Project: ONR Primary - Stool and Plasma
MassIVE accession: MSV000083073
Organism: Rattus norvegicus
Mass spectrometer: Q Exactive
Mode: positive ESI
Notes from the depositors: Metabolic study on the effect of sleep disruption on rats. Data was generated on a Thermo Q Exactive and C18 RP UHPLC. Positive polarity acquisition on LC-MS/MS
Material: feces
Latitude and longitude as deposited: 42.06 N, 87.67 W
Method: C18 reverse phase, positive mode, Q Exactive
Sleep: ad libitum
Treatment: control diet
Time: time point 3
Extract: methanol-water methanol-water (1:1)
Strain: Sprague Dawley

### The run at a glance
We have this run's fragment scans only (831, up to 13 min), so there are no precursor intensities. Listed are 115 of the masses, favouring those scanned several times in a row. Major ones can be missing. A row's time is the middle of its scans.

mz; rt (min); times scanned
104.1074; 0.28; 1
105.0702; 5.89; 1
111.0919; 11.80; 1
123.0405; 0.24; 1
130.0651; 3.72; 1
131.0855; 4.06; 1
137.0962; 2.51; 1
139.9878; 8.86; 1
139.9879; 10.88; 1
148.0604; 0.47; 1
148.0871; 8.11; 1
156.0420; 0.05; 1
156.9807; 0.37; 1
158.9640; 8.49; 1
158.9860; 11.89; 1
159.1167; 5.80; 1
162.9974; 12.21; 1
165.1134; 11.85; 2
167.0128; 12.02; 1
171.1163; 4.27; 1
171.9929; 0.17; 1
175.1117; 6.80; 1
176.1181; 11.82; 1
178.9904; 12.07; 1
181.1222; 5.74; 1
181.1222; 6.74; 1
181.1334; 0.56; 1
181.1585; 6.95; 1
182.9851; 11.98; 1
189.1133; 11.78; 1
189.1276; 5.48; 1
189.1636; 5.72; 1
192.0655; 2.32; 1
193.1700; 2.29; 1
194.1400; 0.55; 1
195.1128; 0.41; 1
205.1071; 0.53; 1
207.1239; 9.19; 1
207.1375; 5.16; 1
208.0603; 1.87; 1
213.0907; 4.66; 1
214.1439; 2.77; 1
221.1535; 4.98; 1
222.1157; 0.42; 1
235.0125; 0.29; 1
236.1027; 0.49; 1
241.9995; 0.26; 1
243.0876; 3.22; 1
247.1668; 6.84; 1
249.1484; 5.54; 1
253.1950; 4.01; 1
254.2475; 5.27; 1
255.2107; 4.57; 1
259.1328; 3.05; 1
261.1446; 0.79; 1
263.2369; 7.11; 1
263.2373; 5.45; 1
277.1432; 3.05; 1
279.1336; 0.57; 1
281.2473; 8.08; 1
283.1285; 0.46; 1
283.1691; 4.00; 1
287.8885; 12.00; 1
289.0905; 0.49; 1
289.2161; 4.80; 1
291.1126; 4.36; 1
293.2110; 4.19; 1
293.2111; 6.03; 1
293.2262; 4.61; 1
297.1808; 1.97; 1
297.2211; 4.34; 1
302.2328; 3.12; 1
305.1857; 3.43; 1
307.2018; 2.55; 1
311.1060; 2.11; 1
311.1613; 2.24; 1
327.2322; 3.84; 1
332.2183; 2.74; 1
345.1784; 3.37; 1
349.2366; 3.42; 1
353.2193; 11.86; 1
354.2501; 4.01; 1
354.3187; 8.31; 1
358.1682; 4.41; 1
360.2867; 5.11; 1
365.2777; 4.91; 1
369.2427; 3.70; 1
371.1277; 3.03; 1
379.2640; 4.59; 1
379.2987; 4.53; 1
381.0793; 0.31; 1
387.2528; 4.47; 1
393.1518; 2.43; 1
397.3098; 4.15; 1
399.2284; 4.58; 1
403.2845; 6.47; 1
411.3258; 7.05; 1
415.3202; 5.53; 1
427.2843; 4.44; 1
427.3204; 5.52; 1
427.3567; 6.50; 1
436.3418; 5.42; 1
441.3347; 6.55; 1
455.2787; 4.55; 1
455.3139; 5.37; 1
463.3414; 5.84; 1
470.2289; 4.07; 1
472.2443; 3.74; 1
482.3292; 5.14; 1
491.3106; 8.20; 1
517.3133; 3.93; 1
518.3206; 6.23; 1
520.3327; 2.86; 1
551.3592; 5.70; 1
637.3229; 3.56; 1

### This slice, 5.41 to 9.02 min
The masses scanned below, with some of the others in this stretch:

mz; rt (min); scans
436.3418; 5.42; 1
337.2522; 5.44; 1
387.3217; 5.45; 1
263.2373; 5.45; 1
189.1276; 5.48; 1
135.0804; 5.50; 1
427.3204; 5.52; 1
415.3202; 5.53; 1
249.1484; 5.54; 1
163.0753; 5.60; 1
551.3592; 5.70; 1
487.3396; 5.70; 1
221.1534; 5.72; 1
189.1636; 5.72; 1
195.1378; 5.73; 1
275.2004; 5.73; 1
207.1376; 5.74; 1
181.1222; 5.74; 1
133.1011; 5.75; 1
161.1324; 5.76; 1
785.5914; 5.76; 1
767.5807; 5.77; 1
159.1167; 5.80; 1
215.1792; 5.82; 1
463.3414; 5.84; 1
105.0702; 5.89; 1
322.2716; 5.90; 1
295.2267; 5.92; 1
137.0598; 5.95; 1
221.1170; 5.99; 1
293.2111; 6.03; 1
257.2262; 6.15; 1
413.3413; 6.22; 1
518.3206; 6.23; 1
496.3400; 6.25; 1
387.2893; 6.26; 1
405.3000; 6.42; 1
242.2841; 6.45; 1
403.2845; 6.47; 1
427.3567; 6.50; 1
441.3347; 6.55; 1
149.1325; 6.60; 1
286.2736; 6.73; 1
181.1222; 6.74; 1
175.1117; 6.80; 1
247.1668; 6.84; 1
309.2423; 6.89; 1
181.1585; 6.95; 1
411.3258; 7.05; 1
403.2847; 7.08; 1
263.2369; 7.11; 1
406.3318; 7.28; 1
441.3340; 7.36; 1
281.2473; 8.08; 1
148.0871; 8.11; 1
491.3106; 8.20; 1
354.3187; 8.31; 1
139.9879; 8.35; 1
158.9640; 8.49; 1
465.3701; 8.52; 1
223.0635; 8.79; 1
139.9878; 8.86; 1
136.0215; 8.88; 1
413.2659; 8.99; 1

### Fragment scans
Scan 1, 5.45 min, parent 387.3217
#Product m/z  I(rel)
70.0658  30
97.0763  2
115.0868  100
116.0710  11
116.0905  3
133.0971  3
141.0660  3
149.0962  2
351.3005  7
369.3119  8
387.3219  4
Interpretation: Formula C21H42N2O4, ion [M+H]+. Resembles 3-hydroxyhexadecanoyl ornithine (CCCCCCCCCCCCCC(O)CC(=O)NC(CCCN)C(=O)O) but not peak for peak; possibly an isomer. The spectrum does not separate it from (3-hydroxypentadecanoyl)lysine.
Peak assignments: m/z 387.3219 C21H43N2O4+ (precursor); m/z 369.3119 C21H41N2O3+ (loss of H2O); m/z 351.3005 C21H39N2O2+ (loss of 2 H2O); m/z 133.0971 C5H13N2O2+; m/z 116.0710 C5H10NO2+; m/z 115.0868 C5H11N2O+; m/z 70.0658 C4H8N+

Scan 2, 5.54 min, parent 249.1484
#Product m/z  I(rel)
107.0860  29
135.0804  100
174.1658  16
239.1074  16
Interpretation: C15H21O3+; most likely C15H20O3 as [M+H]+. No structure assigned. Estimated probability 0.70.
Candidates for C15H20O3 [M+H]+, with the chance of each: Cc1ccc2c(c1C)OC(C)(CCC(=O)O)CC2 (0.13); something else (0.87)
Peak assignments: m/z 135.0804 C9H11O+ (loss of C6H10O2); m/z 107.0860 C8H11+ (loss of C7H10O3)

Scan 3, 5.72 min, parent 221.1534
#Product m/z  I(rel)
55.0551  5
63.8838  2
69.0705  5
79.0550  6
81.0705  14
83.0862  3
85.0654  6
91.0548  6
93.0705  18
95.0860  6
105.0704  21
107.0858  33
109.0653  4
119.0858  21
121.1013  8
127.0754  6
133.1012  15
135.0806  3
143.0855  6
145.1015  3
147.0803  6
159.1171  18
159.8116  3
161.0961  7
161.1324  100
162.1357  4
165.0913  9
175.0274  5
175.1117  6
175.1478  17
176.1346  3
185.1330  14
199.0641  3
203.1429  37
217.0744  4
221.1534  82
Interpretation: C14H21O2+; most likely C14H20O2 as [M+H]+. No structure assigned. Estimated probability 0.86.
Peak assignments: m/z 221.1534 C14H21O2+ (precursor); m/z 203.1429 C14H19O+ (loss of H2O); m/z 185.1330 C14H17+ (loss of 2 H2O); m/z 175.1478 C13H19+ (loss of CH2O2); m/z 175.1117 C12H15O+ (loss of C2H6O); m/z 165.0913 C10H13O2+ (loss of C4H8); m/z 161.1324 C12H17+ (loss of C2H4O2); m/z 161.0961 C11H13O+ (loss of C3H8O); m/z 159.1171 C12H15+ (loss of C2H6O2); m/z 147.0803 C10H11O+ (loss of C4H10O); m/z 143.0855 C11H11+; m/z 133.1012 C10H13+ (loss of C4H8O2); m/z 127.0754 C7H11O2+ (loss of C7H10); m/z 121.1013 C9H13+ (loss of C5H8O2); m/z 119.0858 C9H11+ (loss of C5H10O2); m/z 109.0653 C7H9O+ (loss of C7H12O); m/z 107.0858 C8H11+ (loss of C6H10O2); m/z 105.0704 C8H9+ (loss of C6H12O2); m/z 95.0860 C7H11+ (loss of C7H10O2); m/z 93.0705 C7H9+ (loss of C7H12O2); m/z 91.0548 C7H7+ (loss of C7H14O2); m/z 85.0654 C5H9O+ (loss of C9H12O); m/z 81.0705 C6H9+ (loss of C8H12O2); m/z 79.0550 C6H7+ (loss of C8H14O2); m/z 69.0705 C5H9+ (loss of C9H12O2); m/z 55.0551 C4H7+ (loss of C10H14O2)

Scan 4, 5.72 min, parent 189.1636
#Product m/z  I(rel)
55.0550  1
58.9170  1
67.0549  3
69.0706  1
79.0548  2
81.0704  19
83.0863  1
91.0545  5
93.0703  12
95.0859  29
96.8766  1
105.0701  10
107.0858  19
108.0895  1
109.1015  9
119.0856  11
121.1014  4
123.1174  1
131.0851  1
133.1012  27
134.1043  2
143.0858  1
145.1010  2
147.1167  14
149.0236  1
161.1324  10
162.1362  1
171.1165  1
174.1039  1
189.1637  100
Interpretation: Composition C14H21+; not identified further. Estimated probability 1.00.
Peak assignments: m/z 189.1637 C14H21+ (precursor); m/z 161.1324 C12H17+ (loss of C2H4); m/z 147.1167 C11H15+ (loss of C3H6); m/z 145.1010 C11H13+ (loss of C3H8); m/z 133.1012 C10H13+ (loss of C4H8); m/z 131.0851 C10H11+ (loss of C4H10); m/z 121.1014 C9H13+ (loss of C5H8); m/z 119.0856 C9H11+ (loss of C5H10); m/z 109.1015 C8H13+ (loss of C6H8); m/z 107.0858 C8H11+ (loss of C6H10); m/z 105.0701 C8H9+ (loss of C6H12); m/z 95.0859 C7H11+ (loss of C7H10); m/z 93.0703 C7H9+ (loss of C7H12); m/z 91.0545 C7H7+ (loss of C7H14); m/z 81.0704 C6H9+ (loss of C8H12); m/z 79.0548 C6H7+ (loss of C8H14); m/z 67.0549 C5H7+ (loss of C9H14)

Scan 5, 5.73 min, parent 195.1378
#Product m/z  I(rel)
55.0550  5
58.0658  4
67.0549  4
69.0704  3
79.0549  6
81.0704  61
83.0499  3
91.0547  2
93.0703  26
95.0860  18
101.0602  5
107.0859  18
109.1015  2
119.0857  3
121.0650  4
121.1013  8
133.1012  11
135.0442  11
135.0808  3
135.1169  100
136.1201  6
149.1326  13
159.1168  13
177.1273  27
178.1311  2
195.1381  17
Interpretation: C12H19O2+; most likely C12H18O2 as [M+H]+. No structure assigned. Estimated probability 0.95. Class: Lactones.
Peak assignments: m/z 195.1381 C12H19O2+ (precursor); m/z 177.1273 C12H17O+ (loss of H2O); m/z 159.1168 C12H15+ (loss of 2 H2O); m/z 149.1326 C11H17+ (loss of CH2O2); m/z 135.1169 C10H15+ (loss of C2H4O2); m/z 133.1012 C10H13+ (loss of C2H6O2); m/z 121.1013 C9H13+ (loss of C3H6O2); m/z 107.0859 C8H11+ (loss of C4H8O2); m/z 101.0602 C5H9O2+ (loss of C7H10); m/z 95.0860 C7H11+ (loss of C5H8O2); m/z 93.0703 C7H9+ (loss of C5H10O2); m/z 81.0704 C6H9+ (loss of C6H10O2); m/z 79.0549 C6H7+ (loss of C6H12O2); m/z 55.0550 C4H7+ (loss of C8H12O2)

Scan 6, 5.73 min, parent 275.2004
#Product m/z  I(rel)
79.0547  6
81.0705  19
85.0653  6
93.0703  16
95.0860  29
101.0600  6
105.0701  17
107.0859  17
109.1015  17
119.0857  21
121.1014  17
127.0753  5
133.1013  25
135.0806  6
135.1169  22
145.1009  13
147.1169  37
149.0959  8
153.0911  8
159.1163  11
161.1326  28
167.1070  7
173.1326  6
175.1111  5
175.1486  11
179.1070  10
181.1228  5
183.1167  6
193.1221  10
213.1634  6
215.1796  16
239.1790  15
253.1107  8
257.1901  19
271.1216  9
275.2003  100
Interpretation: Composition C18H27O2+; not identified further. Estimated probability 1.00. Class: Fatty Acyls.
Peak assignments: m/z 275.2003 C18H27O2+ (precursor); m/z 257.1901 C18H25O+ (loss of H2O); m/z 239.1790 C18H23+ (loss of 2 H2O); m/z 215.1796 C16H23+ (loss of C2H4O2); m/z 213.1634 C16H21+ (loss of C2H6O2); m/z 193.1221 C12H17O2+ (loss of C6H10); m/z 181.1228 C11H17O2+ (loss of C7H10); m/z 179.1070 C11H15O2+ (loss of C7H12); m/z 175.1486 C13H19+ (loss of C5H8O2); m/z 175.1111 C12H15O+ (loss of C6H12O); m/z 173.1326 C13H17+ (loss of C5H10O2); m/z 167.1070 C10H15O2+ (loss of C8H12); m/z 161.1326 C12H17+ (loss of C6H10O2); m/z 159.1163 C12H15+ (loss of C6H12O2); m/z 153.0911 C9H13O2+ (loss of C9H14); m/z 149.0959 C10H13O+ (loss of C8H14O); m/z 147.1169 C11H15+ (loss of C7H12O2); m/z 145.1009 C11H13+ (loss of C7H14O2); m/z 135.1169 C10H15+ (loss of C8H12O2); m/z 135.0806 C9H11O+ (loss of C9H16O); m/z 133.1013 C10H13+ (loss of C8H14O2); m/z 127.0753 C7H11O2+ (loss of C11H16); m/z 121.1014 C9H13+ (loss of C9H14O2); m/z 119.0857 C9H11+ (loss of C9H16O2); m/z 109.1015 C8H13+ (loss of C10H14O2); m/z 107.0859 C8H11+ (loss of C10H16O2); m/z 105.0701 C8H9+ (loss of C10H18O2); m/z 101.0600 C5H9O2+ (loss of C13H18); m/z 95.0860 C7H11+ (loss of C11H16O2); m/z 93.0703 C7H9+ (loss of C11H18O2); m/z 85.0653 C5H9O+ (loss of C13H18O); m/z 81.0705 C6H9+ (loss of C12H18O2); m/z 79.0547 C6H7+ (loss of C12H20O2)

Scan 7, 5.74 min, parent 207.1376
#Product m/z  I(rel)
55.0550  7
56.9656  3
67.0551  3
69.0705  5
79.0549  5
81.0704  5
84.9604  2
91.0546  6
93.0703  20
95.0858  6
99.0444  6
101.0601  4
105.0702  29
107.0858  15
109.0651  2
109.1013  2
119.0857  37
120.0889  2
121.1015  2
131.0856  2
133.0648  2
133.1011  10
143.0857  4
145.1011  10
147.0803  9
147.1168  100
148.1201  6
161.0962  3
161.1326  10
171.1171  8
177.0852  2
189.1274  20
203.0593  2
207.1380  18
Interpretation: Composition C13H19O2+; not identified further. Estimated probability 1.00.
Peak assignments: m/z 207.1380 C13H19O2+ (precursor); m/z 189.1274 C13H17O+ (loss of H2O); m/z 171.1171 C13H15+ (loss of 2 H2O); m/z 161.1326 C12H17+ (loss of CH2O2); m/z 147.1168 C11H15+ (loss of C2H4O2); m/z 147.0803 C10H11O+ (loss of C3H8O); m/z 145.1011 C11H13+ (loss of C2H6O2); m/z 143.0857 C11H11+; m/z 133.1011 C10H13+ (loss of C3H6O2); m/z 119.0857 C9H11+ (loss of C4H8O2); m/z 107.0858 C8H11+ (loss of C5H8O2); m/z 105.0702 C8H9+ (loss of C5H10O2); m/z 99.0444 C5H7O2+ (loss of C8H12); m/z 95.0858 C7H11+ (loss of C6H8O2); m/z 93.0703 C7H9+ (loss of C6H10O2); m/z 91.0546 C7H7+ (loss of C6H12O2); m/z 81.0704 C6H9+ (loss of C7H10O2); m/z 79.0549 C6H7+ (loss of C7H12O2); m/z 69.0705 C5H9+ (loss of C8H10O2); m/z 55.0550 C4H7+ (loss of C9H12O2)

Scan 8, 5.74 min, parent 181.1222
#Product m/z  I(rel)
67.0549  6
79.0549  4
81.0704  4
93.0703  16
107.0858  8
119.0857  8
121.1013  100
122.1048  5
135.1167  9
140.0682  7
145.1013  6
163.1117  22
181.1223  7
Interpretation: C11H17O2+; most likely C11H16O2 as [M+H]+. No structure assigned. Estimated probability 0.90.
Peak assignments: m/z 181.1223 C11H17O2+ (precursor); m/z 163.1117 C11H15O+ (loss of H2O); m/z 145.1013 C11H13+ (loss of 2 H2O); m/z 135.1167 C10H15+ (loss of CH2O2); m/z 121.1013 C9H13+ (loss of C2H4O2); m/z 119.0857 C9H11+ (loss of C2H6O2); m/z 107.0858 C8H11+ (loss of C3H6O2); m/z 93.0703 C7H9+ (loss of C4H8O2); m/z 81.0704 C6H9+ (loss of C5H8O2); m/z 79.0549 C6H7+ (loss of C5H10O2); m/z 67.0549 C5H7+ (loss of C6H10O2)

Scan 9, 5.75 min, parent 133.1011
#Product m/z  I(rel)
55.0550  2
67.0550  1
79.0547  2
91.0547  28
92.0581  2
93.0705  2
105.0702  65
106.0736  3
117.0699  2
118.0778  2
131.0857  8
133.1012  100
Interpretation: Composition C10H13+; not identified further. Estimated probability 1.00.
Peak assignments: m/z 133.1012 C10H13+ (precursor); m/z 105.0702 C8H9+ (loss of C2H4); m/z 91.0547 C7H7+ (loss of C3H6)

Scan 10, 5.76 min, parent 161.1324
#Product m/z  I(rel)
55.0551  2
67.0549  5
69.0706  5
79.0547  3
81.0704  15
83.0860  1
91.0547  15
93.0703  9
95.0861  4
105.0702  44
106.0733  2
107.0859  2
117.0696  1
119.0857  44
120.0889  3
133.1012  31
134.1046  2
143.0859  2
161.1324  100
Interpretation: Composition C12H17+; not identified further. Estimated probability 0.99.
Peak assignments: m/z 161.1324 C12H17+ (precursor); m/z 133.1012 C10H13+ (loss of C2H4); m/z 119.0857 C9H11+ (loss of C3H6); m/z 107.0859 C8H11+ (loss of C4H6); m/z 105.0702 C8H9+ (loss of C4H8); m/z 95.0861 C7H11+ (loss of C5H6); m/z 93.0703 C7H9+ (loss of C5H8); m/z 91.0547 C7H7+ (loss of C5H10); m/z 81.0704 C6H9+ (loss of C6H8); m/z 79.0547 C6H7+ (loss of C6H10); m/z 69.0706 C5H9+ (loss of C7H8); m/z 67.0549 C5H7+ (loss of C7H10); m/z 55.0551 C4H7+ (loss of C8H10)

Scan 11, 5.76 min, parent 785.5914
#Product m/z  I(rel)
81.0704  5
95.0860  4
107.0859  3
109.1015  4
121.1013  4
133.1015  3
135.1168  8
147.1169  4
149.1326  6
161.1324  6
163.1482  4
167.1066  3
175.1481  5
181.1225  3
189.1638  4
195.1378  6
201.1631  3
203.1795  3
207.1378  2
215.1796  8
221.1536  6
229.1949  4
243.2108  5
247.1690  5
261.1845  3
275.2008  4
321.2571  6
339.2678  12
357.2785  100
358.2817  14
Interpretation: Composition C48H81O8+; not identified further. Estimated probability 1.00. Class: Steroids and steroid derivatives.
Peak assignments: m/z 357.2785 C24H37O2+; m/z 339.2678 C24H35O+; m/z 321.2571 C24H33+; m/z 247.1690 C16H23O2+; m/z 243.2108 C18H27+; m/z 229.1949 C17H25+; m/z 221.1536 C14H21O2+; m/z 215.1796 C16H23+; m/z 195.1378 C12H19O2+; m/z 189.1638 C14H21+; m/z 175.1481 C13H19+; m/z 161.1324 C12H17+; m/z 149.1326 C11H17+; m/z 135.1168 C10H15+; m/z 81.0704 C6H9+

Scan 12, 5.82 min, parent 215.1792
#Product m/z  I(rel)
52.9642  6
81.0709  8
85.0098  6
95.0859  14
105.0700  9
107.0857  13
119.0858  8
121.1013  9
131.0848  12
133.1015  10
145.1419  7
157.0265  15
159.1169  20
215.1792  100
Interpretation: Composition C16H23+; not identified further. Estimated probability 0.98.
Peak assignments: m/z 215.1792 C16H23+ (precursor); m/z 159.1169 C12H15+ (loss of C4H8); m/z 133.1015 C10H13+ (loss of C6H10); m/z 131.0848 C10H11+ (loss of C6H12); m/z 121.1013 C9H13+ (loss of C7H10); m/z 119.0858 C9H11+ (loss of C7H12); m/z 107.0857 C8H11+ (loss of C8H12); m/z 105.0700 C8H9+ (loss of C8H14); m/z 95.0859 C7H11+ (loss of C9H12); m/z 81.0709 C6H9+ (loss of C10H14)

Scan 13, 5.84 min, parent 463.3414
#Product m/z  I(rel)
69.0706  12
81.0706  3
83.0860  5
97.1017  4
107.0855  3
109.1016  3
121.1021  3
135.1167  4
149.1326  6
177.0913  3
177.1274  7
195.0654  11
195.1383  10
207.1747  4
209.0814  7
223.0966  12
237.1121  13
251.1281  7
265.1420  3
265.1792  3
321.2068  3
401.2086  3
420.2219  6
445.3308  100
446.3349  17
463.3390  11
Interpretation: Best ion formula, uncertain: C28H47O5+. Estimated probability 0.66.
Peak assignments: m/z 463.3390 C28H47O5+ (precursor); m/z 445.3308 C28H45O4+ (loss of H2O); m/z 251.1281 C14H19O4+; m/z 237.1121 C13H17O4+; m/z 223.0966 C12H15O4+; m/z 209.0814 C11H13O4+; m/z 195.1383 C12H19O2+; m/z 195.0654 C10H11O4+; m/z 177.1274 C12H17O+; m/z 149.1326 C11H17+; m/z 135.1167 C10H15+; m/z 97.1017 C7H13+; m/z 83.0860 C6H11+; m/z 69.0706 C5H9+

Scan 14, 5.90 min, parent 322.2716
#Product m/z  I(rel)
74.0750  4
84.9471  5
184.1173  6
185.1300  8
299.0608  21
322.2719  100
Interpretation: Composition C18H37NNaO2+; not identified further. Another ion of the same compound would help confirm this.

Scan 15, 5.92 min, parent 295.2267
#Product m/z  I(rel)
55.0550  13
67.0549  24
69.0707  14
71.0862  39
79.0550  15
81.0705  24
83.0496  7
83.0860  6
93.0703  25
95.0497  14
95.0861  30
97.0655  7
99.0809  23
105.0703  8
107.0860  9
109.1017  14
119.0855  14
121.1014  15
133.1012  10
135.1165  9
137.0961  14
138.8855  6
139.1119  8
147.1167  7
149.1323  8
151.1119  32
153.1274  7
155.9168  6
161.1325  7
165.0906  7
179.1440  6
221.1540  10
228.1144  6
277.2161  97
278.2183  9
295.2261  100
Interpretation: C18H31O3+; most likely C18H30O3 as [M+H]+. No structure assigned. Estimated probability 0.92.
Peak assignments: m/z 295.2261 C18H31O3+ (precursor); m/z 277.2161 C18H29O2+ (loss of H2O); m/z 221.1540 C14H21O2+ (loss of C4H10O); m/z 179.1440 C12H19O+ (loss of C6H12O2); m/z 165.0906 C10H13O2+ (loss of C8H18O); m/z 161.1325 C12H17+ (loss of C6H14O3); m/z 153.1274 C10H17O+ (loss of C8H14O2); m/z 151.1119 C10H15O+ (loss of C8H16O2); m/z 149.1323 C11H17+ (loss of C7H14O3); m/z 147.1167 C11H15+ (loss of C7H16O3); m/z 139.1119 C9H15O+ (loss of C9H16O2); m/z 137.0961 C9H13O+ (loss of C9H18O2); m/z 135.1165 C10H15+ (loss of C8H16O3); m/z 133.1012 C10H13+ (loss of C8H18O3); m/z 121.1014 C9H13+ (loss of C9H18O3); m/z 119.0855 C9H11+ (loss of C9H20O3); m/z 109.1017 C8H13+ (loss of C10H18O3); m/z 107.0860 C8H11+ (loss of C10H20O3); m/z 105.0703 C8H9+ (loss of C10H22O3); m/z 99.0809 C6H11O+ (loss of C12H20O2); m/z 97.0655 C6H9O+ (loss of C12H22O2); m/z 95.0861 C7H11+; m/z 95.0497 C6H7O+; m/z 93.0703 C7H9+; m/z 83.0860 C6H11+; m/z 83.0496 C5H7O+; m/z 81.0705 C6H9+; m/z 79.0550 C6H7+; m/z 71.0862 C5H11+; m/z 69.0707 C5H9+; m/z 67.0549 C5H7+; m/z 55.0550 C4H7+

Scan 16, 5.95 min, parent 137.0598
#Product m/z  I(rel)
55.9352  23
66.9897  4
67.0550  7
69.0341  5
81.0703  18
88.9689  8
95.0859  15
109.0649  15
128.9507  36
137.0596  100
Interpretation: Composition C8H9O2+; not identified further.

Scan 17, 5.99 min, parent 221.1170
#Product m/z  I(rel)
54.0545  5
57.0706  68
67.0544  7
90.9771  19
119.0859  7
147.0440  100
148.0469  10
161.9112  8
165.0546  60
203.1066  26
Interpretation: C13H17O3+; most likely C13H16O3 as [M+H]+. No structure assigned. Estimated probability 0.98. Class: Cinnamic acids and derivatives.
Candidates for C13H16O3 [M+H]+, with the chance of each: 3-(3-tert-butyl-4-hydroxyphenyl)prop-2-enoic acid, CC(C)(C)c1cc(C=CC(=O)O)ccc1O (0.47); 3-(4-butoxyphenyl)prop-2-enoic acid, CCCCOc1ccc(C=CC(=O)O)cc1 (0.06); 3-(5-tert-butyl-2-hydroxyphenyl)prop-2-enoic acid, CC(C)(C)c1ccc(O)c(C=CC(=O)O)c1 (0.05); 3-[4-(2-methylpropoxy)phenyl]prop-2-enoic acid, CC(C)COc1ccc(C=CC(=O)O)cc1 (0.04); something else (0.38)
Peak assignments: m/z 203.1066 C13H15O2+ (loss of H2O); m/z 165.0546 C9H9O3+ (loss of C4H8); m/z 147.0440 C9H7O2+ (loss of C4H10O); m/z 119.0859 C9H11+ (loss of C4H6O3); m/z 67.0544 C5H7+ (loss of C8H10O3); m/z 57.0706 C4H9+ (loss of C9H8O3)

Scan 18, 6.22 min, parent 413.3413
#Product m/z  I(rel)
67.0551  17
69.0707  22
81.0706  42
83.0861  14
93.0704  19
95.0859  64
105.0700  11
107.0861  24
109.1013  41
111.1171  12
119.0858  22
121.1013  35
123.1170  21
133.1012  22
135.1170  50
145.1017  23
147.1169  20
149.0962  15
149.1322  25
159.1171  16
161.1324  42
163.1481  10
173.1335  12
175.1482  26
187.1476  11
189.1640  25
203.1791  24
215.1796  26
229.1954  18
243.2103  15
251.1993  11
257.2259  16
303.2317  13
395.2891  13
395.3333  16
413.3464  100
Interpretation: By mass alone: 163.1481 C12H19+, 161.1324 C12H17+, 159.1171 C12H15+, 149.1322 C11H17+, 149.0962 C10H13O+, 147.1169 C11H15+, 145.1017 C11H13+, 135.1170 C10H15+, 133.1012 C10H13+, 123.1170 C9H15+, 121.1013 C9H13+, 119.0858 C9H11+, 111.1171 C8H15+, 109.1013 C8H13+, 107.0861 C8H11+, 105.0700 C8H9+, 95.0859 C7H11+, 93.0704 C7H9+, 83.0861 C6H11+.

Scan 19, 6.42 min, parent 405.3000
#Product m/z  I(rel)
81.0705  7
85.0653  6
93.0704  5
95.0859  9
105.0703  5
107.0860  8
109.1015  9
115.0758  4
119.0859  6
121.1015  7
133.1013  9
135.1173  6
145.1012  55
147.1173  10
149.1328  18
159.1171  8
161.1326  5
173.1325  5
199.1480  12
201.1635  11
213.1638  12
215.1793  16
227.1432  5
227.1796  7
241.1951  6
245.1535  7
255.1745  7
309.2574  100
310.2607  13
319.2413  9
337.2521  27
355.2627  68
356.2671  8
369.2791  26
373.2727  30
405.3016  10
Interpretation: Neutral formula C25H40O4 ([M+H]+); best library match methyl (3alpha)-3-hydroxy-12-oxocholan-24-oate, SMILES C12CCC3CC(O)CCC3(C)C1CC(=O)C1(C)C(C(C)CCC(=O)OC)CCC21. No standard was run, so an isomer is possible.
Peak assignments: m/z 405.3016 C25H41O4+ (precursor); m/z 369.2791 C25H37O2+ (loss of 2 H2O); m/z 355.2627 C24H35O2+; m/z 337.2521 C24H33O+; m/z 309.2574 C23H33+; m/z 245.1535 C16H21O2+ (loss of C9H20O2); m/z 241.1951 C18H25+ (loss of C7H16O4); m/z 227.1796 C17H23+ (loss of C8H18O4); m/z 215.1793 C16H23+ (loss of C9H18O4); m/z 213.1638 C16H21+ (loss of C9H20O4); m/z 201.1635 C15H21+; m/z 199.1480 C15H19+; m/z 173.1325 C13H17+; m/z 161.1326 C12H17+; m/z 159.1171 C12H15+; m/z 149.1328 C11H17+; m/z 147.1173 C11H15+; m/z 145.1012 C11H13+; m/z 135.1173 C10H15+; m/z 133.1013 C10H13+; m/z 121.1015 C9H13+; m/z 119.0859 C9H11+; m/z 109.1015 C8H13+; m/z 107.0860 C8H11+; m/z 105.0703 C8H9+; m/z 95.0859 C7H11+; m/z 93.0704 C7H9+; m/z 81.0705 C6H9+

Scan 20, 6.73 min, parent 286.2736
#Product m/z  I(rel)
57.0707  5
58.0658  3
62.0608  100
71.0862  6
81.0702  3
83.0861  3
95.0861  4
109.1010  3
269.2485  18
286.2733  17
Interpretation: Neutral formula C17H35NO2 ([M+H]+); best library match Pentadecanoyl Ethanolamide, SMILES CCCCCCCCCCCCCCC(=O)NCCO. Shorthand NAE 15:0. The spectrum does not place double bonds or branches.
Peak assignments: m/z 286.2733 C17H36NO2+ (precursor); m/z 269.2485 C17H33O2+ (loss of NH3); m/z 109.1010 C8H13+; m/z 95.0861 C7H11+; m/z 83.0861 C6H11+; m/z 81.0702 C6H9+; m/z 71.0862 C5H11+; m/z 62.0608 C2H8NO+; m/z 57.0707 C4H9+

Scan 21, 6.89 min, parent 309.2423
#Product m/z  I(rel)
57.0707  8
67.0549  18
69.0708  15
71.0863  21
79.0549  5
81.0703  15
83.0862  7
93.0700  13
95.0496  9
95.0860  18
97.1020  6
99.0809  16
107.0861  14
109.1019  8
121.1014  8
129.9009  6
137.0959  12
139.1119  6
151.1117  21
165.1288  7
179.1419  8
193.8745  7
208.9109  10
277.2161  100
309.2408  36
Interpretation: Composition C19H33O3+; not identified further. Estimated probability 1.00.
Peak assignments: m/z 309.2408 C19H33O3+ (precursor); m/z 277.2161 C18H29O2+ (loss of CH4O); m/z 151.1117 C10H15O+ (loss of C9H18O2); m/z 139.1119 C9H15O+ (loss of C10H18O2); m/z 137.0959 C9H13O+ (loss of C10H20O2); m/z 121.1014 C9H13+ (loss of C10H20O3); m/z 109.1019 C8H13+; m/z 107.0861 C8H11+; m/z 99.0809 C6H11O+; m/z 97.1020 C7H13+; m/z 95.0860 C7H11+; m/z 95.0496 C6H7O+; m/z 93.0700 C7H9+; m/z 83.0862 C6H11+; m/z 81.0703 C6H9+; m/z 79.0549 C6H7+; m/z 71.0863 C5H11+; m/z 69.0708 C5H9+; m/z 67.0549 C5H7+; m/z 57.0707 C4H9+

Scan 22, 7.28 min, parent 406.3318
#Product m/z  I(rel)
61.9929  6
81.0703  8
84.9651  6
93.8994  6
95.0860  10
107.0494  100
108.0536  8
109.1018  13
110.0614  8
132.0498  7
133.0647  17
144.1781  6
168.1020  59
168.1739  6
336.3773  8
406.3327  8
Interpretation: C25H44NO3+; most likely C25H43NO3 as [M+H]+. No structure assigned. Estimated probability 0.95. Class: Benzene and substituted derivatives.
Candidates for C25H43NO3 [M+H]+, with the chance of each: CCCCCCCCCCCCCCCC(=O)NC(CO)Cc1ccc(O)cc1 (in silico) (0.17); something else (0.83)
Peak assignments: m/z 406.3327 C25H44NO3+ (precursor); m/z 168.1020 C9H14NO2+; m/z 133.0647 C9H9O+; m/z 109.1018 C8H13+; m/z 107.0494 C7H7O+; m/z 95.0860 C7H11+; m/z 81.0703 C6H9+

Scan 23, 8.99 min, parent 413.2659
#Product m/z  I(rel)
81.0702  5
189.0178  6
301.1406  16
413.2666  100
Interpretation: C24H38NaO4+; most likely C24H38O4 as [M+Na]+. No structure assigned. Estimated probability 0.83. Class: Benzene and substituted derivatives.
Peak assignments: m/z 413.2666 C24H38NaO4+ (precursor); m/z 301.1406 C16H22NaO4+ (loss of C8H16); m/z 81.0702 C6H9+

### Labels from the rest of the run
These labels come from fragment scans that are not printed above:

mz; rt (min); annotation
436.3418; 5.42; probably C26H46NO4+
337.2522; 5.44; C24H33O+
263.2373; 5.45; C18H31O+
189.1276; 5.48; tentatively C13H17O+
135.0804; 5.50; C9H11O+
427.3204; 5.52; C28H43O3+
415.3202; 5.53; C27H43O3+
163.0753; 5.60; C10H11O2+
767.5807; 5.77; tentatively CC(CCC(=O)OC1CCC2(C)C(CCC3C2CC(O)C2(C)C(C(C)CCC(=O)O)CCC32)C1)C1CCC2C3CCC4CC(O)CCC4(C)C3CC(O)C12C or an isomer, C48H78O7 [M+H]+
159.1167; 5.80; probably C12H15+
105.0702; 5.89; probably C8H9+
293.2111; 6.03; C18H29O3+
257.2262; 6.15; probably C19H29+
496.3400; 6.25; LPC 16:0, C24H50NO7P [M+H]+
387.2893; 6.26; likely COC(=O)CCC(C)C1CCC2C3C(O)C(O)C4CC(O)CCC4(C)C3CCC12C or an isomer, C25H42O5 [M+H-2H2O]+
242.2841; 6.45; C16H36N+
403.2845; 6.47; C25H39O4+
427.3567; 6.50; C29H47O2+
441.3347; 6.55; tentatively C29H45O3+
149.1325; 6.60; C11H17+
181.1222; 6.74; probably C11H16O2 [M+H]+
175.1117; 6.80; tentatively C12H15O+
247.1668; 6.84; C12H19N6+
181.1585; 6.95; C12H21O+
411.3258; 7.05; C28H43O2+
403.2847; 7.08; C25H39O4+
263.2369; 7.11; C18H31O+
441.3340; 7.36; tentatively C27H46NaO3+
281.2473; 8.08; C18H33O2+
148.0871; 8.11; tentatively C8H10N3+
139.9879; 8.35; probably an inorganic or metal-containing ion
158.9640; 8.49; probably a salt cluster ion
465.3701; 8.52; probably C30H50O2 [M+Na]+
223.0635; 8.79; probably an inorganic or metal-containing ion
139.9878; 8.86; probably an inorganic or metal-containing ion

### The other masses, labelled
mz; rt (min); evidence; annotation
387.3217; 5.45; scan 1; tentatively 3-hydroxyhexadecanoyl ornithine or an isomer, C21H42N2O4 [M+H]+
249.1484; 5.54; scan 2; probably C15H20O3 [M+H]+
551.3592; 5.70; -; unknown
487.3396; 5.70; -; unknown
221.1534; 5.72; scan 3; probably C14H20O2 [M+H]+
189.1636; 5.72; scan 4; C14H21+
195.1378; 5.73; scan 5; probably C12H18O2 [M+H]+
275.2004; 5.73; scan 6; C18H27O2+
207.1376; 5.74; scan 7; C13H19O2+
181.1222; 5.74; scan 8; probably C11H16O2 [M+H]+
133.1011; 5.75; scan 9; C10H13+
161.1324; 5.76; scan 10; C12H17+
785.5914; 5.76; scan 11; C48H81O8+
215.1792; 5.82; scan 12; C16H23+
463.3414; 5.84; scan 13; tentatively C28H47O5+
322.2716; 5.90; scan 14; probably C18H37NNaO2+
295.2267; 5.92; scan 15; probably C18H30O3 [M+H]+
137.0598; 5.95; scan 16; probably C8H9O2+
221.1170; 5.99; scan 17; probably C13H16O3 [M+H]+
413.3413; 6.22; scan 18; unknown
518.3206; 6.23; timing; probably [M+Na]+ of the molecule that gives 496.3400 (LPC 16:0)
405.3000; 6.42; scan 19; putatively methyl (3alpha)-3-hydroxy-12-oxocholan-24-oate, C25H40O4 [M+H]+
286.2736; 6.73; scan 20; putatively Pentadecanoyl Ethanolamide or an isomer, C17H35NO2 [M+H]+
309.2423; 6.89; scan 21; C19H33O3+
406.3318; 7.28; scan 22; probably C25H43NO3 [M+H]+
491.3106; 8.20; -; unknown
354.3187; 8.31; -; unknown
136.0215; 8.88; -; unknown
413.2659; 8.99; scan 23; probably C24H38O4 [M+Na]+

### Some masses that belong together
- At 6.25 min, 2 masses probably come from one molecule, LPC 16:0 (C24H50NO7P): 496.3400 [M+H]+ and 518.3206 [M+Na]+.